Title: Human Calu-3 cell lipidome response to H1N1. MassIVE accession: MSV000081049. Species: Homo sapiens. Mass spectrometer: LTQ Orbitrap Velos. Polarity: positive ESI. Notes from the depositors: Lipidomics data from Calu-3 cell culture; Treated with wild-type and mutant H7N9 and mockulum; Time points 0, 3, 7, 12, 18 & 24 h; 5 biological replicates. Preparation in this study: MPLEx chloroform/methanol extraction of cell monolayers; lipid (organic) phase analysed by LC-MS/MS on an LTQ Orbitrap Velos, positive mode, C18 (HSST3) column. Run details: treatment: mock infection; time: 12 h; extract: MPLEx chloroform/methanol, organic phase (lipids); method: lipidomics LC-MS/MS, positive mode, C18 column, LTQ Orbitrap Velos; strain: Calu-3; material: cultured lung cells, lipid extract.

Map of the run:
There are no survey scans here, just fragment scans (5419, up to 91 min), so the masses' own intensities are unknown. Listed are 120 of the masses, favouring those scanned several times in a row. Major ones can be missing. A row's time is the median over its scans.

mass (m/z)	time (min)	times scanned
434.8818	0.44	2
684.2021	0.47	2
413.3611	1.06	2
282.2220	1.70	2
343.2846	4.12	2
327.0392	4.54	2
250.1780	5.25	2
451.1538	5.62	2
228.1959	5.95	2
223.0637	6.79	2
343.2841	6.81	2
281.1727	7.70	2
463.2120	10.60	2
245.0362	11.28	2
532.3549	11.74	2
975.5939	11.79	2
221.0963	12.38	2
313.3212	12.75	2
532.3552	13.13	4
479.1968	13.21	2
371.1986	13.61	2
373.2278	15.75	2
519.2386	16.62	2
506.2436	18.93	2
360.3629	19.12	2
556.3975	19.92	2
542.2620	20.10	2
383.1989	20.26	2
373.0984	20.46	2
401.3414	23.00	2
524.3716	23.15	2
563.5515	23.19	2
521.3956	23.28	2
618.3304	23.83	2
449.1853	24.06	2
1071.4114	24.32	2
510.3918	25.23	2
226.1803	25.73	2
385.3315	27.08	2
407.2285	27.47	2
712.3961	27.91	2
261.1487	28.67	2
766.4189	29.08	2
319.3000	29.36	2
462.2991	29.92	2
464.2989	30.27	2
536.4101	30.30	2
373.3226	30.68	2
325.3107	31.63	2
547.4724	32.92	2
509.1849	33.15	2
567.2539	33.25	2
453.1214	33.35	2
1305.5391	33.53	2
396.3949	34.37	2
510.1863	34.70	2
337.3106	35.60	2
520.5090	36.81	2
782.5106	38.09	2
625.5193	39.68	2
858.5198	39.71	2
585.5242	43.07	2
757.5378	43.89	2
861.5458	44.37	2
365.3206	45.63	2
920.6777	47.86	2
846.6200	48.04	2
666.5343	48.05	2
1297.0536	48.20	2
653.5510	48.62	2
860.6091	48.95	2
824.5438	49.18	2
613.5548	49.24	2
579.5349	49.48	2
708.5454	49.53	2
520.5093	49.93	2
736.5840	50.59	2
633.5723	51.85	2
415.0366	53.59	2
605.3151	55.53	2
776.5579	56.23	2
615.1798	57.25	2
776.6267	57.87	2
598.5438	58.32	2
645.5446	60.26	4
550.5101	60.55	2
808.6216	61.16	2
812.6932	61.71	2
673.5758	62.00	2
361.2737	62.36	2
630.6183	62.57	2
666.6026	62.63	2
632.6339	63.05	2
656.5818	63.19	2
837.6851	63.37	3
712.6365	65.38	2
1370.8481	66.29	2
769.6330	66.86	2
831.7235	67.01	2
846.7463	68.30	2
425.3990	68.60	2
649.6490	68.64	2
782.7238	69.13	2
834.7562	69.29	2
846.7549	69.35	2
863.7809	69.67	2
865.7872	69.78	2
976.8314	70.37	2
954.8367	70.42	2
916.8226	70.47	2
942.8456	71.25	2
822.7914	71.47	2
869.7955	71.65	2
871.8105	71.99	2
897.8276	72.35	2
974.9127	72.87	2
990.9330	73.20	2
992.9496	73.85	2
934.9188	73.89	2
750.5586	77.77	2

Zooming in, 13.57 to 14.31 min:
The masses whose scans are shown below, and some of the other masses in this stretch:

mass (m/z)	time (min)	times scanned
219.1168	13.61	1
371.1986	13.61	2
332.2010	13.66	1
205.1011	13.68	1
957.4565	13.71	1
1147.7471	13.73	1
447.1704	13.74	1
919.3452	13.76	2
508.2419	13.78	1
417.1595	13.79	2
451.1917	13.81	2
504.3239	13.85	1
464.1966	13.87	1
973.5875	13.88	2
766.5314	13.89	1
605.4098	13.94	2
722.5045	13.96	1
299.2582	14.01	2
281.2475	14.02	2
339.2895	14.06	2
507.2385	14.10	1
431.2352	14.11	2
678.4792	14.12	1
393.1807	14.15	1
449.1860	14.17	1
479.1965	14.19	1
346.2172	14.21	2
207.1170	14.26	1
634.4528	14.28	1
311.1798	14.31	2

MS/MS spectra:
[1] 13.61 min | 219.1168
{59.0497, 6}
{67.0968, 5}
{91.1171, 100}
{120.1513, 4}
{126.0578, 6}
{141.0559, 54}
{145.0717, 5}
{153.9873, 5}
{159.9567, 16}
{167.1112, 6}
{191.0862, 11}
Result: Mass differences fit C2H4 to 191.0862. Low-mass fragments fit 59.0497 C3H7O+.

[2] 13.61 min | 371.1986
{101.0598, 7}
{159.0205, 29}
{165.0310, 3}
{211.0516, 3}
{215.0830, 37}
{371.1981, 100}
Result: Reads as metal adduct ion. (p = 0.51)

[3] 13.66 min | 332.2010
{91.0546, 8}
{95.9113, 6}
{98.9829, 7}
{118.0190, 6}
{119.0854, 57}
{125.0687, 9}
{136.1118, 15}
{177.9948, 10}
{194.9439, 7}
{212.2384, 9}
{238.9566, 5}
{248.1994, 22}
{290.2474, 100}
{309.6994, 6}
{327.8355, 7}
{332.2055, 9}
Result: Low-mass fragments fit 136.1118 C9H14N+, 119.0854 C9H11+, 91.0546 C7H7+.

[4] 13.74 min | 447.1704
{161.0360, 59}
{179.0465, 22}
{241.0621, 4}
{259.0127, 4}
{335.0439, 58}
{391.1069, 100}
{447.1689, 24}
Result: Formula candidates: C20H33O7P2+, score 0.19. Mass differences fit C4H8 to 391.1069.

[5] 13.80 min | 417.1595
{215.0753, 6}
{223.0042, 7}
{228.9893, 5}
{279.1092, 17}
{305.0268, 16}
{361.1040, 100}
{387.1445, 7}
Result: Ion formula probably C19H31O6P2+. This scan alone may not settle the call. Much of the strong signal is not assigned to this ion.

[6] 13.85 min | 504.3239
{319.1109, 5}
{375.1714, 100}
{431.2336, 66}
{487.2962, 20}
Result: Ion formula probably C29H47NO4P+. (p = 0.59).
Chance of each structure for C29H43O4P [M+NH4]+: CC(C)(C)c1cc2c(c(C(C)(C)C)c1)OP(=O)(O)Oc1c(cc(C(C)(C)C)cc1C(C)(C)C)C2: 38%; not listed: 62%

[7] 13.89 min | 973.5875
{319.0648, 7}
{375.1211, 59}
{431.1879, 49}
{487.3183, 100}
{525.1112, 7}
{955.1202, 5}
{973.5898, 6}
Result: Ion formula probably C58H87O8P2+. This scan alone may not settle the call.

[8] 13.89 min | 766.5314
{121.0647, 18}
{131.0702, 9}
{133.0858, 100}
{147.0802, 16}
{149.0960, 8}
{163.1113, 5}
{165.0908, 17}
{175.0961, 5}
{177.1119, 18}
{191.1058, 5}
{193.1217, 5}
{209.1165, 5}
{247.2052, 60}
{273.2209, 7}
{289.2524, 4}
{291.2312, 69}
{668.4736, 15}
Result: Tentatively CCCCCCCCCc1ccc(OCCOCCOCCOCCOCCOCCOCCOCCOCCOCCOCCOCCO)cc1 or a related isomer (C39H72O13, [M+NH4]+). (p = 0.53). Class: Phenol ethers.
Chance of each structure for C39H72O13 [M+NH4]+: CCCCCCCCCc1ccc(OCCOCCOCCOCCOCCOCCOCCOCCOCCOCCOCCOCCO)cc1: 36%; CCC(C)CCC(CC)c1ccc(OCCOCCOCCOCCOCCOCCOCCOCCOCCOCCOCCOCCO)cc1: 4%; CCCCCCC(C)(C)c1ccc(OCCOCCOCCOCCOCCOCCOCCOCCOCCOCCOCCOCCO)cc1: 3%; not listed: 57%

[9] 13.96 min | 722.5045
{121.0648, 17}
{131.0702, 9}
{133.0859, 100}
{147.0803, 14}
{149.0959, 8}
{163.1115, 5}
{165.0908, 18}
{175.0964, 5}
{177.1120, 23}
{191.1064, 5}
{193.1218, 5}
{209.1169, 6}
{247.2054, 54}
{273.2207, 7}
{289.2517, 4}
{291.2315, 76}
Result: Tentatively CCCCCCCCCc1ccc(OCCOCCOCCOCCOCCOCCOCCOCCOCCOCCOCCO)cc1 or a related isomer (C37H68O12, [M+NH4]+). (p = 0.53). Class: Phenol ethers.
Chance of each structure for C37H68O12 [M+NH4]+: CCCCCCCCCc1ccc(OCCOCCOCCOCCOCCOCCOCCOCCOCCOCCOCCO)cc1: 34%; CCCCCCC(C)(C)c1ccc(OCCOCCOCCOCCOCCOCCOCCOCCOCCOCCOCCO)cc1: 5%; CCC(C)CCC(CC)c1ccc(OCCOCCOCCOCCOCCOCCOCCOCCOCCOCCOCCO)cc1: 5%; CCCCCC(C)(CC)c1ccc(OCCOCCOCCOCCOCCOCCOCCOCCOCCOCCOCCO)cc1: 4%; not listed: 52%

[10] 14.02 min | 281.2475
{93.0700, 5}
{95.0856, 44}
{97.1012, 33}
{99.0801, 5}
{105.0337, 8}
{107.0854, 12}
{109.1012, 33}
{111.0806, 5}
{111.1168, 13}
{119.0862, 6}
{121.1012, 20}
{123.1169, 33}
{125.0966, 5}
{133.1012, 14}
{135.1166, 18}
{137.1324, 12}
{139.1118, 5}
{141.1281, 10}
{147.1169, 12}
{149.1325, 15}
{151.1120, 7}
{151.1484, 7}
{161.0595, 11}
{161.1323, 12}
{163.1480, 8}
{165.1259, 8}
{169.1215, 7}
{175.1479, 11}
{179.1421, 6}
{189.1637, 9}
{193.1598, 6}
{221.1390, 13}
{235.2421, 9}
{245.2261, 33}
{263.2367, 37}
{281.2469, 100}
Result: Ion formula C18H33O2+; adduct and structure open. (p = 1.00) Class: Fatty Acyls.

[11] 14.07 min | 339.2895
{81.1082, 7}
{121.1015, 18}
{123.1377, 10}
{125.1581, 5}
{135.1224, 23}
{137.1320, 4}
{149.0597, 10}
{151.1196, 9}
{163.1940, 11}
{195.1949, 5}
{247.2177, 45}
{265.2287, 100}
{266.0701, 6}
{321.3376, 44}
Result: Ion formula C21H39O3+; adduct and structure open. This scan alone may not settle the call. Much of the strong signal is not assigned to this ion.

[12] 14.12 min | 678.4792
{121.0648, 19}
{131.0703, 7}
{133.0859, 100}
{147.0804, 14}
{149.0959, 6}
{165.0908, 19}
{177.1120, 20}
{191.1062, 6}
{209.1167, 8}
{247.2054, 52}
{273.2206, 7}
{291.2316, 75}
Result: Tentatively CCCCCCCCCc1ccc(OCCOCCOCCOCCOCCOCCOCCOCCOCCOCCO)cc1 or a related isomer (C35H64O11, [M+NH4]+). (p = 0.53).
Chance of each structure for C35H64O11 [M+NH4]+: CCCCCCCCCc1ccc(OCCOCCOCCOCCOCCOCCOCCOCCOCCOCCO)cc1: 27%; CC(C)CC(C)CC(C)c1ccc(OCCOCCOCCOCCOCCOCCOCCOCCOCCOCCO)cc1: 6%; CCC(C)CCC(CC)c1ccc(OCCOCCOCCOCCOCCOCCOCCOCCOCCOCCO)cc1: 6%; CCCCCCC(C)(C)c1ccc(OCCOCCOCCOCCOCCOCCOCCOCCOCCOCCO)cc1: 4%; CC(C)CCCCCCc1ccc(OCCOCCOCCOCCOCCOCCOCCOCCOCCOCCO)cc1: 3%; not listed: 54%

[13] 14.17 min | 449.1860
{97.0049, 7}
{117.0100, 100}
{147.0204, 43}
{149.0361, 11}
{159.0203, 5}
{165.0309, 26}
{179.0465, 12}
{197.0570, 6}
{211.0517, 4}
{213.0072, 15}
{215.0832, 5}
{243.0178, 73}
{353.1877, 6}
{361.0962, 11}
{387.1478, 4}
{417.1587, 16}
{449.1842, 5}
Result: Ion formula probably C20H35O7P2+. (p = 0.58)

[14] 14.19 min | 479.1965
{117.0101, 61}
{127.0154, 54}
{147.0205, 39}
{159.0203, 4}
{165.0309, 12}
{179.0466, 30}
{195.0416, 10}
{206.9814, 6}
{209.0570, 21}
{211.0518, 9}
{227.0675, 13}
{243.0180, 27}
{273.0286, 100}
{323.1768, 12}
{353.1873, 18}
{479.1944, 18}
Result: Likely formula C21H36O8P2 ([M+H]+, ion C21H37O8P2+). (p = 0.81).
Chance of each structure for C21H36O8P2 [M+H]+: COP(=O)(OC)OCC1(CO)COP(Oc2ccc(C(C)(C)C)cc2C(C)(C)C)OC1 (in silico): 13%; not listed: 87%

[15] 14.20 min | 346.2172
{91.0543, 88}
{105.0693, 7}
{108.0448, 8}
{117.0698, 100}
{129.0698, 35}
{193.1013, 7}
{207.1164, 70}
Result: Ion formula probably C24H28NO+. (p = 0.60)

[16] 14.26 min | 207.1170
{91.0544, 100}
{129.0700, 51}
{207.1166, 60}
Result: Ion formula C16H15+; adduct and structure open. (p = 0.99)

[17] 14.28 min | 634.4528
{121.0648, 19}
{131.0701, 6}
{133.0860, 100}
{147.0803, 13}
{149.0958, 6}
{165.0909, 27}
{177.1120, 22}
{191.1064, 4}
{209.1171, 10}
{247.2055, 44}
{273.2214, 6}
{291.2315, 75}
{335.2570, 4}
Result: Nonoxynol-9, CCCCCCCCCc1ccc(OCCOCCOCCOCCOCCOCCOCCOCCOCCO)cc1 or a close isomer (C33H60O10, [M+NH4]+). (p = 1.00). Class: Phenol ethers.
Chance of each structure for C33H60O10 [M+NH4]+: Nonoxynol-9, CCCCCCCCCc1ccc(OCCOCCOCCOCCOCCOCCOCCOCCOCCO)cc1: 34%; CCC(C)CC(C)(CC)c1ccc(OCCOCCOCCOCCOCCOCCOCCOCCOCCO)cc1: 6%; CCC(C)CCC(CC)c1ccc(OCCOCCOCCOCCOCCOCCOCCOCCOCCO)cc1: 5%; CCCCCCC(C)(C)c1ccc(OCCOCCOCCOCCOCCOCCOCCOCCOCCO)cc1: 4%; not listed: 51%

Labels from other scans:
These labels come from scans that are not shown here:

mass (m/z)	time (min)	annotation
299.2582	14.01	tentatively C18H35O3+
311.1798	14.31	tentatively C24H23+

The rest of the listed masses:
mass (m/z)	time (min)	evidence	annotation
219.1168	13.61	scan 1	no label
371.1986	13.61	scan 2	probably a metal adduct ion
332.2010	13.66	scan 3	no label
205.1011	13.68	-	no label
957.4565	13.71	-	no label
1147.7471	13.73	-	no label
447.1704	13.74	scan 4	no label
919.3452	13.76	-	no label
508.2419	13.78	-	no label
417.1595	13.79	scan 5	tentatively C19H31O6P2+ (the spectrum may be mixed)
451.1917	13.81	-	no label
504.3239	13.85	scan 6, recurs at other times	tentatively C29H47NO4P+ (perhaps background, or a peak's tail)
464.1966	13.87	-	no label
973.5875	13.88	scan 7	tentatively C58H87O8P2+
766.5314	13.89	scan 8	tentatively CCCCCCCCCc1ccc(OCCOCCOCCOCCOCCOCCOCCOCCOCCOCCOCCOCCO)cc1 or an isomer, C39H72O13 [M+NH4]+, usually a lab contaminant
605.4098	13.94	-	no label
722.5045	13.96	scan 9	tentatively CCCCCCCCCc1ccc(OCCOCCOCCOCCOCCOCCOCCOCCOCCOCCOCCO)cc1 or an isomer, C37H68O12 [M+NH4]+, usually a lab contaminant
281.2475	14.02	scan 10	C18H33O2+
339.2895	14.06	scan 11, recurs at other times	probably C21H39O3+ (the spectrum may be mixed) (perhaps background, or a peak's tail)
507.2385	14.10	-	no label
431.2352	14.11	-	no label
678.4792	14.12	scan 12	tentatively CCCCCCCCCc1ccc(OCCOCCOCCOCCOCCOCCOCCOCCOCCOCCO)cc1 or an isomer, C35H64O11 [M+NH4]+, usually a lab contaminant
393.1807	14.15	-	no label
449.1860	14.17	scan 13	tentatively C20H35O7P2+
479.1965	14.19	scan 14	probably C21H36O8P2 [M+H]+
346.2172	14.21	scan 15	tentatively C24H28NO+
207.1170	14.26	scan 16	C16H15+
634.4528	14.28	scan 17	Nonoxynol-9 or an isomer, C33H60O10 [M+NH4]+, usually a lab contaminant